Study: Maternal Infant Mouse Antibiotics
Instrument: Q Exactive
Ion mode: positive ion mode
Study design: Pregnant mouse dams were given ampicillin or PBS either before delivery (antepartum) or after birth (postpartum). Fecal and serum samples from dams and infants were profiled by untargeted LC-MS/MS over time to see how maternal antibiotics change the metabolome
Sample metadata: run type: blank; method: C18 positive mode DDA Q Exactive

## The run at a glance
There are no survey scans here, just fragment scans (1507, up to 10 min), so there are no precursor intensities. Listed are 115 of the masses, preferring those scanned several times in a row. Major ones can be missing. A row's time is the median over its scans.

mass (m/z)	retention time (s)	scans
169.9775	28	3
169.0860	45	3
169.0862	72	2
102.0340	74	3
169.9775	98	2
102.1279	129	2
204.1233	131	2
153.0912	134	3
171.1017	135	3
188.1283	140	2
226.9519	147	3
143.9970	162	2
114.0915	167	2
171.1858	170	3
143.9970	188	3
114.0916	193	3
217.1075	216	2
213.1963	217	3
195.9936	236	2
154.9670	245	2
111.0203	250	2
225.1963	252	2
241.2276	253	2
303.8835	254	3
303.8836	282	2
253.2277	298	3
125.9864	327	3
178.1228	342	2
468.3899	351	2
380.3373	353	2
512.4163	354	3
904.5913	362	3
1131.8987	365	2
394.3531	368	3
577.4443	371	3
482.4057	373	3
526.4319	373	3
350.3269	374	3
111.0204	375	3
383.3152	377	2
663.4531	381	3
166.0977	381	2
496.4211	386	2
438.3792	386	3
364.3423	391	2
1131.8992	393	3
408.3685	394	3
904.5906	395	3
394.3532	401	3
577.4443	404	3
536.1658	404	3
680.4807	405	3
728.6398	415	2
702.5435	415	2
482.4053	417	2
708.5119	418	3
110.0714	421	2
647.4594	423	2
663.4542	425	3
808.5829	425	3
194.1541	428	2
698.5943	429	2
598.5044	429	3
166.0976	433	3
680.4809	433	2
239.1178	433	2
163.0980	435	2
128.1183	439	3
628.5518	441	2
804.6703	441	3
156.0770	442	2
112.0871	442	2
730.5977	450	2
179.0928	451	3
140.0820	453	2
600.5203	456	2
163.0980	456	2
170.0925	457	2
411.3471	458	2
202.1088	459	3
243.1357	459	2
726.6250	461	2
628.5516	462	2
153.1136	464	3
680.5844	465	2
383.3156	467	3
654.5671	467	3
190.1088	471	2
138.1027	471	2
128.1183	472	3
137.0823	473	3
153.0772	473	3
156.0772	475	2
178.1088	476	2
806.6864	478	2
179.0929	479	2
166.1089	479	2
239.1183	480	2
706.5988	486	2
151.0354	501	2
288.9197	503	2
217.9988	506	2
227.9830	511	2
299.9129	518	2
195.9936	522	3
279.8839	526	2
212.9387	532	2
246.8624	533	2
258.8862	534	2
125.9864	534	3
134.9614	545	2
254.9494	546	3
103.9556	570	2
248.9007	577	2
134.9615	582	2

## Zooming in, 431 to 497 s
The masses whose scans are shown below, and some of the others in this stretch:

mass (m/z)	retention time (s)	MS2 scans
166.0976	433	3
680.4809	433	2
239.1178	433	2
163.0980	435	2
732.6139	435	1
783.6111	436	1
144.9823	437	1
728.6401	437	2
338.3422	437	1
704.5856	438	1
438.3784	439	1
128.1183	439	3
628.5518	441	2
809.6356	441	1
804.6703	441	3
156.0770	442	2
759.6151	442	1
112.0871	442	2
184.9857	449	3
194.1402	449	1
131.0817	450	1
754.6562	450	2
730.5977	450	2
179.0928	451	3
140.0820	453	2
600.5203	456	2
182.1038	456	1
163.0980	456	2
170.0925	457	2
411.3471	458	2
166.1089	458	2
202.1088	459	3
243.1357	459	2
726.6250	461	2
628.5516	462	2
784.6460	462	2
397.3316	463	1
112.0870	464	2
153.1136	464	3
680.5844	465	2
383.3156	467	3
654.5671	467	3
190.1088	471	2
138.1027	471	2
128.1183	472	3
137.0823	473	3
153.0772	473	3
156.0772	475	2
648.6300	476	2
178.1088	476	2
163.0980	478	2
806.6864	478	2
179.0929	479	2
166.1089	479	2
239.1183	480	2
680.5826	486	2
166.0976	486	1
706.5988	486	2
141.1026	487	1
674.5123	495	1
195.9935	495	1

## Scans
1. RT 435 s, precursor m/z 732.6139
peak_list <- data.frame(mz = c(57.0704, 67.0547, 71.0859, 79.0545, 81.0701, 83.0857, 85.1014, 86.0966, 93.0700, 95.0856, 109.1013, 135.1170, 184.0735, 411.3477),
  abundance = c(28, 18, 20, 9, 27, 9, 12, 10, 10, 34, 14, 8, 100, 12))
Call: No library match. Formula: undetermined. Small ions: 135.1170 C10H15+, 109.1013 C8H13+, 95.0856 C7H11+, 93.0700 C7H9+, 86.0966 C5H12N+, 85.1014 C6H13+, 83.0857 C6H11+, 81.0701 C6H9+, 79.0545 C6H7+, 71.0859 C5H11+, 67.0547 C5H7+, 57.0704 C4H9+.

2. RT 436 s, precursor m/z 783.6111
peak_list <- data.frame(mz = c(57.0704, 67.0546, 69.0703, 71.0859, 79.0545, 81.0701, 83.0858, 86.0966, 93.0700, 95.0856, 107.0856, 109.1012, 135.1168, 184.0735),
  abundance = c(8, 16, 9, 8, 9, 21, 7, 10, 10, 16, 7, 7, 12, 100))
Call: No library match. Formula: undetermined. Small ions: 135.1168 C10H15+, 109.1012 C8H13+, 107.0856 C8H11+, 95.0856 C7H11+, 93.0700 C7H9+, 86.0966 C5H12N+, 83.0858 C6H11+, 81.0701 C6H9+, 79.0545 C6H7+, 71.0859 C5H11+, 69.0703 C5H9+, 67.0546 C5H7+, 57.0704 C4H9+.

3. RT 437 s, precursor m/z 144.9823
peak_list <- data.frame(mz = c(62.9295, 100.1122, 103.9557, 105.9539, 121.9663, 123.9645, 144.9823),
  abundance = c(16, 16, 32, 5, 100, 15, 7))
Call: Likely inorganic or metal-containing ion.

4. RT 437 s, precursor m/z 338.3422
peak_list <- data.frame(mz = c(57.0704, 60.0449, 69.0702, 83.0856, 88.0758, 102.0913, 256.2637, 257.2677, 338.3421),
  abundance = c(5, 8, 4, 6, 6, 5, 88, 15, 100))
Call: Likely N-cyclohexylhexadecanamide, CCCCCCCCCCCCCCCC(=O)NC1CCCCC1 or a close isomer (C22H43NO, [M+H]+).
Assigned peaks: 57.0704 C4H9+; 60.0449 C2H6NO+; 69.0702 C5H9+; 83.0856 C6H11+; 88.0758 C4H10NO+; 102.0913 C5H12NO+; 256.2637 C16H34NO+ (loss of C6H10); 338.3421 C22H44NO+ (precursor)

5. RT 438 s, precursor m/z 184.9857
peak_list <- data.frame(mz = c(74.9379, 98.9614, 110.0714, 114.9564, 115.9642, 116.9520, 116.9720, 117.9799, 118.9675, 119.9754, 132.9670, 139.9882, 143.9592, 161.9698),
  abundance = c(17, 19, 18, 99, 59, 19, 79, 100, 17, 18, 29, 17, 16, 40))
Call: Likely inorganic or metal-containing ion. This scan alone may not settle the call.

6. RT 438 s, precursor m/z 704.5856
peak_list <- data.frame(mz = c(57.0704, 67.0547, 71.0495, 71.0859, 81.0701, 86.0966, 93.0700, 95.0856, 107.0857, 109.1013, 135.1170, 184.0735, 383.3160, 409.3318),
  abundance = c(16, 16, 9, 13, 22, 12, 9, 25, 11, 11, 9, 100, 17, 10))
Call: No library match. Formula: undetermined. Small ions: 135.1170 C10H15+, 109.1013 C8H13+, 107.0857 C8H11+, 95.0856 C7H11+, 93.0700 C7H9+, 86.0966 C5H12N+, 81.0701 C6H9+, 71.0859 C5H11+, 71.0495 C4H7O+, 67.0547 C5H7+, 57.0704 C4H9+.

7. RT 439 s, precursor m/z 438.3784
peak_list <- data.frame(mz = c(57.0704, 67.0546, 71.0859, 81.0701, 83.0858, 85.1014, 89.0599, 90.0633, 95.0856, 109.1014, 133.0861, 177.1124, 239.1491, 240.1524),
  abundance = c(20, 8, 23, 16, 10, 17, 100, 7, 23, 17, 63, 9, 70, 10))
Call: Ion C23H52NO6+, likely [M+NH4]+ of C23H48O6; structure open. Likely class: Organooxygen compounds.
Ranked candidates for C23H48O6 [M+NH4]+: 2-[2-[2-[2-(2-tridecoxyethoxy)ethoxy]ethoxy]ethoxy]ethanol, CCCCCCCCCCCCCOCCOCCOCCOCCOCCO 0.13; CCCCCCCCCCCC(C)OCCOCCOCCOCCOCCO (in silico) 0.08; CCCCCCCC(CCCCC)OCCOCCOCCOCCOCCO 0.03; something else 0.76
Assigned peaks: 57.0704 C4H9+; 67.0546 C5H7+; 71.0859 C5H11+; 81.0701 C6H9+; 83.0858 C6H11+; 85.1014 C6H13+; 95.0856 C7H11+; 109.1014 C8H13+; 239.1491 C10H23O6+

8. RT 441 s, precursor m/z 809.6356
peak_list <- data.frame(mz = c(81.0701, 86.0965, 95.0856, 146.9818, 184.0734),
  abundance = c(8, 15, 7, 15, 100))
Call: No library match. Formula: undetermined. Small ions: 95.0856 C7H11+, 86.0965 C5H12N+, 81.0701 C6H9+.

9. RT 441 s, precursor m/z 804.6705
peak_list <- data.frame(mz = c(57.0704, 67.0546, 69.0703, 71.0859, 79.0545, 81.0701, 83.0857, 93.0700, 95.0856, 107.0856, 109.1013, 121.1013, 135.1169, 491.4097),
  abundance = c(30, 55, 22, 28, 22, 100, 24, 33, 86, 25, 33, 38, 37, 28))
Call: Best ion formula, uncertain: C49H90NO7+. This ion alone may not settle the call.
Assigned peaks: 57.0704 C4H9+; 67.0546 C5H7+; 69.0703 C5H9+; 71.0859 C5H11+; 79.0545 C6H7+; 81.0701 C6H9+; 83.0857 C6H11+; 93.0700 C7H9+; 95.0856 C7H11+; 107.0856 C8H11+; 109.1013 C8H13+; 121.1013 C9H13+; 135.1169 C10H15+; 491.4097 C31H55O4+

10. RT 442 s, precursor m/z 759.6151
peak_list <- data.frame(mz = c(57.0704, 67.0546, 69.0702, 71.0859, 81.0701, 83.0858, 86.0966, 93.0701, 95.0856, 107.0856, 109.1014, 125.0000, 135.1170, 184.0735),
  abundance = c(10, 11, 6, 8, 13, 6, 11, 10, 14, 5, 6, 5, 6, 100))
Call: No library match. Formula: undetermined. Small ions: 135.1170 C10H15+, 109.1014 C8H13+, 107.0856 C8H11+, 95.0856 C7H11+, 93.0701 C7H9+, 86.0966 C5H12N+, 83.0858 C6H11+, 81.0701 C6H9+, 71.0859 C5H11+, 69.0702 C5H9+, 67.0546 C5H7+, 57.0704 C4H9+.

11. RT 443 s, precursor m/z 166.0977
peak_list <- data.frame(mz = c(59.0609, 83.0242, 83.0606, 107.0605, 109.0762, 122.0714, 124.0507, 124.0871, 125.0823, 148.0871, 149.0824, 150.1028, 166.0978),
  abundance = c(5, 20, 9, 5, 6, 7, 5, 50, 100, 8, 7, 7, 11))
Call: Ion formula C8H12N3O+; adduct and structure open. This scan alone may not settle the call.

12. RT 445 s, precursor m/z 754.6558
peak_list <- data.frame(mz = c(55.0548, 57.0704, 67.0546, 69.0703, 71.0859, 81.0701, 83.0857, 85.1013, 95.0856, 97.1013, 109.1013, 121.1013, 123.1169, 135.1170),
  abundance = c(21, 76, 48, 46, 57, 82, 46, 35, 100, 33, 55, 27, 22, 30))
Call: Best ion formula, uncertain: C45H88NO7+.
Assigned peaks: 55.0548 C4H7+; 57.0704 C4H9+; 67.0546 C5H7+; 69.0703 C5H9+; 71.0859 C5H11+; 81.0701 C6H9+; 83.0857 C6H11+; 85.1013 C6H13+; 95.0856 C7H11+; 97.1013 C7H13+; 109.1013 C8H13+; 121.1013 C9H13+; 123.1169 C9H15+; 135.1170 C10H15+

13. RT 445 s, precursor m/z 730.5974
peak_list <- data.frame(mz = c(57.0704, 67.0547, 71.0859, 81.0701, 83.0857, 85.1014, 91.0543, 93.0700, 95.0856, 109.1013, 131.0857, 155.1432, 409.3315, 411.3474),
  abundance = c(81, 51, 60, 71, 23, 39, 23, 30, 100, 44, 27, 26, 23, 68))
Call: Best ion formula, uncertain: C43H81NNaO6+. This ion alone may not settle the call.
Assigned peaks: 57.0704 C4H9+; 67.0547 C5H7+; 71.0859 C5H11+; 81.0701 C6H9+; 83.0857 C6H11+; 85.1014 C6H13+; 91.0543 C7H7+; 93.0700 C7H9+; 95.0856 C7H11+; 109.1013 C8H13+; 131.0857 C10H11+; 155.1432 C10H19O+; 409.3315 C25H45O4+; 411.3474 C25H47O4+

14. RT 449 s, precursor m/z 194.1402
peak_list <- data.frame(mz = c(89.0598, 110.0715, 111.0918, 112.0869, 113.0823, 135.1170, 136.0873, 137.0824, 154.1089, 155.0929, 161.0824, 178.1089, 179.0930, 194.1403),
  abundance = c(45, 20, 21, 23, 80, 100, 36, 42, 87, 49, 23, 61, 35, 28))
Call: Best ion formula, uncertain: C9H16N5+.
Assigned peaks: 110.0715 C5H8N3+ (loss of C4H8N2); 111.0918 C6H11N2+ (loss of C3H5N3); 112.0869 C5H10N3+ (loss of C4H6N2); 113.0823 C4H9N4+ (loss of C5H7N); 136.0873 C7H10N3+ (loss of C2H6N2); 137.0824 C6H9N4+ (loss of C3H7N); 154.1089 C6H12N5+ (loss of C3H4); 178.1089 C8H12N5+ (loss of CH4); 194.1403 C9H16N5+ (precursor)

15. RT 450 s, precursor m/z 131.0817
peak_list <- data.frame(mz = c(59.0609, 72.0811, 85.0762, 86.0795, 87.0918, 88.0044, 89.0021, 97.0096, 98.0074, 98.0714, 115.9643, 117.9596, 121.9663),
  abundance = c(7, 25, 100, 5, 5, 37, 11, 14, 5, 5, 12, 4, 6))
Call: Ion C5H11N2O2+, likely [M+H]+ of C5H10N2O2; structure open.
Assigned peaks: 59.0609 C2H7N2+ (loss of C3H4O2); 72.0811 C4H10N+ (loss of CHNO2); 85.0762 C4H9N2+ (loss of CH2O2); 87.0918 C4H11N2+ (loss of CO2)

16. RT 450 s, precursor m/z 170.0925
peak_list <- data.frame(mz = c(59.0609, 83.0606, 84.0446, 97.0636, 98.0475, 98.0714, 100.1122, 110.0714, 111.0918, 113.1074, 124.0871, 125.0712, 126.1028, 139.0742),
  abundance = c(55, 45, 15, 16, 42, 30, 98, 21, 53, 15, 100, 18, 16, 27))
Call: Ion C7H12N3O2+, likely [M+H]+ of C7H11N3O2; structure open.
Assigned peaks: 59.0609 C2H7N2+; 83.0606 C4H7N2+ (loss of C3H5NO2); 84.0446 C4H6NO+ (loss of C3H6N2O); 98.0714 C4H8N3+ (loss of C3H4O2); 110.0714 C5H8N3+ (loss of C2H4O2); 111.0918 C6H11N2+ (loss of CHNO2); 124.0871 C6H10N3+ (loss of CH2O2); 125.0712 C6H9N2O+ (loss of CH3NO); 126.1028 C6H12N3+ (loss of CO2); 139.0742 C6H9N3O+•

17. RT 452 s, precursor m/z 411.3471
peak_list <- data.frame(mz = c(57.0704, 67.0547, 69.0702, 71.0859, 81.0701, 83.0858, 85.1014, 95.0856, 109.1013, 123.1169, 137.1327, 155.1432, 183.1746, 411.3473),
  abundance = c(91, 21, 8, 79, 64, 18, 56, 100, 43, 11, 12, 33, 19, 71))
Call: Best ion formula, uncertain: C25H47O4+.
Assigned peaks: 57.0704 C4H9+; 67.0547 C5H7+; 69.0702 C5H9+; 71.0859 C5H11+; 81.0701 C6H9+; 83.0858 C6H11+; 85.1014 C6H13+; 95.0856 C7H11+; 109.1013 C8H13+; 123.1169 C9H15+; 137.1327 C10H17+; 155.1432 C10H19O+; 183.1746 C12H23O+; 411.3473 C25H47O4+ (precursor)

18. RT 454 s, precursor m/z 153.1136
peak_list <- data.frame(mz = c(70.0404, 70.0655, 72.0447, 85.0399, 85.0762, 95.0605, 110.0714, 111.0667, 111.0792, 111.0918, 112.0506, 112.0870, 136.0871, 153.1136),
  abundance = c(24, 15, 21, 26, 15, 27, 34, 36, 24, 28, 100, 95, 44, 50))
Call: Ion formula C7H13N4+; adduct and structure open.
Assigned peaks: 70.0655 C4H8N+ (loss of C3H5N3); 85.0762 C4H9N2+ (loss of C3H4N2); 95.0605 C5H7N2+ (loss of C2H6N2); 110.0714 C5H8N3+ (loss of C2H5N); 111.0667 C4H7N4+ (loss of C3H6); 111.0918 C6H11N2+ (loss of CH2N2); 112.0870 C5H10N3+ (loss of C2H3N); 136.0871 C7H10N3+ (loss of NH3); 153.1136 C7H13N4+ (precursor)

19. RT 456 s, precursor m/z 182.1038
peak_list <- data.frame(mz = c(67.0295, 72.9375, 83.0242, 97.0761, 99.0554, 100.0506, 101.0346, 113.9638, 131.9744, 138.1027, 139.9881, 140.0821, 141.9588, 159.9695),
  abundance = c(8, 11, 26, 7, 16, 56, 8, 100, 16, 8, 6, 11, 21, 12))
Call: Best ion formula, uncertain: C7H12N5O+. Some main peaks are unassigned, so the spectrum may be mixed.

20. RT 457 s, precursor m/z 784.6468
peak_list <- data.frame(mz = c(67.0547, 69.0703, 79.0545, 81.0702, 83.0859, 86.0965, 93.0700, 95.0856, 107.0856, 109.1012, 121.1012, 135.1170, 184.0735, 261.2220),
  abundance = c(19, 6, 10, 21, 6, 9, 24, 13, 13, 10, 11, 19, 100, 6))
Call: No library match. Formula: undetermined. Small ions: 135.1170 C10H15+, 121.1012 C9H13+, 109.1012 C8H13+, 107.0856 C8H11+, 95.0856 C7H11+, 93.0700 C7H9+, 86.0965 C5H12N+, 83.0859 C6H11+, 81.0702 C6H9+, 79.0545 C6H7+, 69.0703 C5H9+, 67.0547 C5H7+.

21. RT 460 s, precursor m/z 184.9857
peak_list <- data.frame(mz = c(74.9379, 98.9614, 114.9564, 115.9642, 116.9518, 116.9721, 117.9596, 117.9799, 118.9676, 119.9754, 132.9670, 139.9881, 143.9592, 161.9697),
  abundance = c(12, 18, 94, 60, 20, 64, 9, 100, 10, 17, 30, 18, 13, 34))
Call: Likely inorganic or metal-containing ion. This scan alone may not settle the call.

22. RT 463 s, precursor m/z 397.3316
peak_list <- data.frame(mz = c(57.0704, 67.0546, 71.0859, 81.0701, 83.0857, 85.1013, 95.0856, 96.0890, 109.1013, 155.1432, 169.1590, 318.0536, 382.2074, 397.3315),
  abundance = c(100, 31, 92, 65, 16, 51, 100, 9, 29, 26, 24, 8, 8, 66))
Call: Ion formula C24H45O4+; adduct and structure open.
Assigned peaks: 57.0704 C4H9+; 67.0546 C5H7+; 71.0859 C5H11+; 81.0701 C6H9+; 83.0857 C6H11+; 85.1013 C6H13+; 95.0856 C7H11+; 109.1013 C8H13+; 155.1432 C10H19O+; 169.1590 C11H21O+; 397.3315 C24H45O4+ (precursor)

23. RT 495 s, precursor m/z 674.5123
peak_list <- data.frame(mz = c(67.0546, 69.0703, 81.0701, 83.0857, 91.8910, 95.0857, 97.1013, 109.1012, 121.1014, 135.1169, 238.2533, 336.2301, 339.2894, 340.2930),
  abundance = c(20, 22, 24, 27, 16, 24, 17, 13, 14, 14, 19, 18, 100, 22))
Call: Probably PE O-32:2, C37H72NO7P, as [M+H]+.
Assigned peaks: 67.0546 C5H7+; 69.0703 C5H9+; 81.0701 C6H9+; 83.0857 C6H11+; 95.0857 C7H11+; 97.1013 C7H13+; 109.1012 C8H13+; 121.1014 C9H13+; 135.1169 C10H15+; 238.2533 C16H32N+; 336.2301 C16H35NO4P+; 339.2894 C21H39O3+

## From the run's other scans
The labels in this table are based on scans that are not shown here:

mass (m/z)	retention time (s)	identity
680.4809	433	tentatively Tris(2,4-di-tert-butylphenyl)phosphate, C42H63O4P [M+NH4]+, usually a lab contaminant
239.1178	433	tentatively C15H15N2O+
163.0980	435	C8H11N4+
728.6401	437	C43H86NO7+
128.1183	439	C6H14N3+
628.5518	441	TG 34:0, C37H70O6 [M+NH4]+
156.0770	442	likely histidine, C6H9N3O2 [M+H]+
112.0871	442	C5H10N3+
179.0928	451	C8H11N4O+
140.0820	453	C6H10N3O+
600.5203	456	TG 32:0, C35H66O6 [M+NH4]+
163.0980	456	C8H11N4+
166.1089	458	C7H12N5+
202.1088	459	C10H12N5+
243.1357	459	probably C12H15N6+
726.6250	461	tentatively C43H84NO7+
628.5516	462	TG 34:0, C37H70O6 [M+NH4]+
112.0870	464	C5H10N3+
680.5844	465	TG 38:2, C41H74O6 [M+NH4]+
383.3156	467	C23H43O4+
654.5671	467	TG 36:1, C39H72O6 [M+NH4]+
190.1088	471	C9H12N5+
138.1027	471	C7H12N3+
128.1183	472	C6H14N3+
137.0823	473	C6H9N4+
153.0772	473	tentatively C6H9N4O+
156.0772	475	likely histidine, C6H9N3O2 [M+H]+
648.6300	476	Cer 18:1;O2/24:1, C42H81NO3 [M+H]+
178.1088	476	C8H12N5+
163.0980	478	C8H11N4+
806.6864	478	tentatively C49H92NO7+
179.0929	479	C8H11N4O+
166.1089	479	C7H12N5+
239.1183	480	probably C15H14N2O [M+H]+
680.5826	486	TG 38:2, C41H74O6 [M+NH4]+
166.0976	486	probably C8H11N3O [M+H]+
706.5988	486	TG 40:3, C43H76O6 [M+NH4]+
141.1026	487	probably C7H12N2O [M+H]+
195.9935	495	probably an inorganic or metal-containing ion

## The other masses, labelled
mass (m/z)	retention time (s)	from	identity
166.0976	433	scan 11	probably C8H12N3O+
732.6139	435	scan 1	unlabelled
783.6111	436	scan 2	unlabelled
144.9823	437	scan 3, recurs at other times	probably an inorganic or metal-containing ion (perhaps background, or a peak's tail)
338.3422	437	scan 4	likely N-cyclohexylhexadecanamide or an isomer, C22H43NO [M+H]+, usually a lab contaminant
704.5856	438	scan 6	unlabelled
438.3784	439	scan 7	probably C23H48O6 [M+NH4]+, in a PEG-type series, so probably a contaminant
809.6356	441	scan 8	unlabelled
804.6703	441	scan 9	tentatively C49H90NO7+
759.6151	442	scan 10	unlabelled
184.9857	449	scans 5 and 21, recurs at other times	probably an inorganic or metal-containing ion (perhaps background, or a peak's tail)
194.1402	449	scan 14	tentatively C9H16N5+
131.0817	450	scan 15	probably C5H10N2O2 [M+H]+
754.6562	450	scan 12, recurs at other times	tentatively C45H88NO7+ (perhaps background, or a peak's tail)
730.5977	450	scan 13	tentatively C43H81NNaO6+
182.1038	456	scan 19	tentatively C7H12N5O+ (the spectrum may be mixed)
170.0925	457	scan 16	probably C7H11N3O2 [M+H]+
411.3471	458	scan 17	tentatively C25H47O4+
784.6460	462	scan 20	unlabelled
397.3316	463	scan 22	C24H45O4+
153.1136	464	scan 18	C7H13N4+
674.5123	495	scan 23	likely PE O-32:2, C37H72NO7P [M+H]+